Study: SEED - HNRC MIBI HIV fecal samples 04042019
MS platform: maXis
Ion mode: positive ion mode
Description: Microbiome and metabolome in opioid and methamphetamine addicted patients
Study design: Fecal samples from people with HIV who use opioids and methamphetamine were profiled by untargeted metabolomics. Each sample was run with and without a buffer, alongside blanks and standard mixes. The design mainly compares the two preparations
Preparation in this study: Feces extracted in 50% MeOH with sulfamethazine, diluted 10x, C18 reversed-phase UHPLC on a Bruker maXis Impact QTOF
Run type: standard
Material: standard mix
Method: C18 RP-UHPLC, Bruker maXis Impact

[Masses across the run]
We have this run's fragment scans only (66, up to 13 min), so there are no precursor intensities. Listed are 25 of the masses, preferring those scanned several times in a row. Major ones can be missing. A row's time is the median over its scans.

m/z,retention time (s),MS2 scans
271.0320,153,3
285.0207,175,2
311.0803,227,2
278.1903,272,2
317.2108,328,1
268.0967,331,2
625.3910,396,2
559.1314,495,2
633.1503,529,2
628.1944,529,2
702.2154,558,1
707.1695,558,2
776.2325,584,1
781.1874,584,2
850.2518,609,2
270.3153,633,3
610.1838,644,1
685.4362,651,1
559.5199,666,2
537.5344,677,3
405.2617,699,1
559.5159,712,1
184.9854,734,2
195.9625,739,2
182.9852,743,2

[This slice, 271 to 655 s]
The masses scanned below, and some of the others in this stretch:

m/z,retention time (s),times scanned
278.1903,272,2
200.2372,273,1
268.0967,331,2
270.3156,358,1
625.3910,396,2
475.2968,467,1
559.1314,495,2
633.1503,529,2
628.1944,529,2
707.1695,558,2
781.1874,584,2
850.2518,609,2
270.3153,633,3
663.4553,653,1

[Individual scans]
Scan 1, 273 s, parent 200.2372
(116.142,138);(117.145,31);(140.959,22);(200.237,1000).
The ion is C13H30N+. (p = 0.99).
Peak assignments: 200.237 C13H30N+ (precursor) | 116.142 C7H18N+ (loss of C6H12)

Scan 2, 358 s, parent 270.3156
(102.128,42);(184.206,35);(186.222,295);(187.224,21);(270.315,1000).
The ion is C18H40N+. (p = 1.00).
Peak assignments: 270.315 C18H40N+ (precursor) | 186.222 C12H28N+ (loss of C6H12) | 184.206 C12H26N+ (loss of C6H14) | 102.128 C6H16N+ (loss of C12H24)

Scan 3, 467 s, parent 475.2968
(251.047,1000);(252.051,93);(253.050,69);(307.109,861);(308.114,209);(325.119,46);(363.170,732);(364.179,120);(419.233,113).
C28H44O4P+; most likely C28H43O4P as [M+H]+. No structure assigned. (p = 0.90).
Peak assignments: 419.233 C24H36O4P+ (loss of C4H8) | 363.170 C20H28O4P+ (loss of C8H16) | 307.109 C16H20O4P+ (loss of C12H24)

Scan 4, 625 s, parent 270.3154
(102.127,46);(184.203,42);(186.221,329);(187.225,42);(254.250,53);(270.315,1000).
The ion is C18H40N+. (p = 1.00).
Peak assignments: 270.315 C18H40N+ (precursor) | 186.221 C12H28N+ (loss of C6H12) | 102.127 C6H16N+ (loss of C12H24)

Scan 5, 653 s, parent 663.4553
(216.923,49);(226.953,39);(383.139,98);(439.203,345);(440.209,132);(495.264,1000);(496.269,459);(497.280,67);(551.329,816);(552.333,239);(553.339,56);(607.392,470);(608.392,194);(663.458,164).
Tris(2,4-di-tert-butylphenyl)phosphate, C42H63O4P, [M+H]+, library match (level 2). SMILES CC(C)(C)c1ccc(OP(=O)(Oc2ccc(C(C)(C)C)cc2C(C)(C)C)Oc2ccc(C(C)(C)C)cc2C(C)(C)C)c(C(C)(C)C)c1.
Peak assignments: 663.458 C42H64O4P+ (precursor) | 607.392 C38H56O4P+ (loss of C4H8) | 551.329 C34H48O4P+ (loss of C8H16) | 495.264 C30H40O4P+ (loss of C12H24) | 439.203 C26H32O4P+ | 383.139 C22H24O4P+

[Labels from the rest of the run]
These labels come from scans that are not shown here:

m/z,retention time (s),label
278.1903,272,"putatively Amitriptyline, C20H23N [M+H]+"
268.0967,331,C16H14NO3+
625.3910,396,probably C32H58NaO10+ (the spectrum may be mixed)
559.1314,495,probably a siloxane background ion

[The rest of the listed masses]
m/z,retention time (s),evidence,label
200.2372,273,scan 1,C13H30N+
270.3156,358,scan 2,C18H40N+
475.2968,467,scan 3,probably C28H43O4P [M+H]+
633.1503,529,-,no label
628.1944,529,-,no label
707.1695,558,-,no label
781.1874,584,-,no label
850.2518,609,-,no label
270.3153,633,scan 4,C18H40N+
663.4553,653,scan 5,"putatively Tris(2,4-di-tert-butylphenyl)phosphate, C42H63O4P [M+H]+, usually a lab contaminant"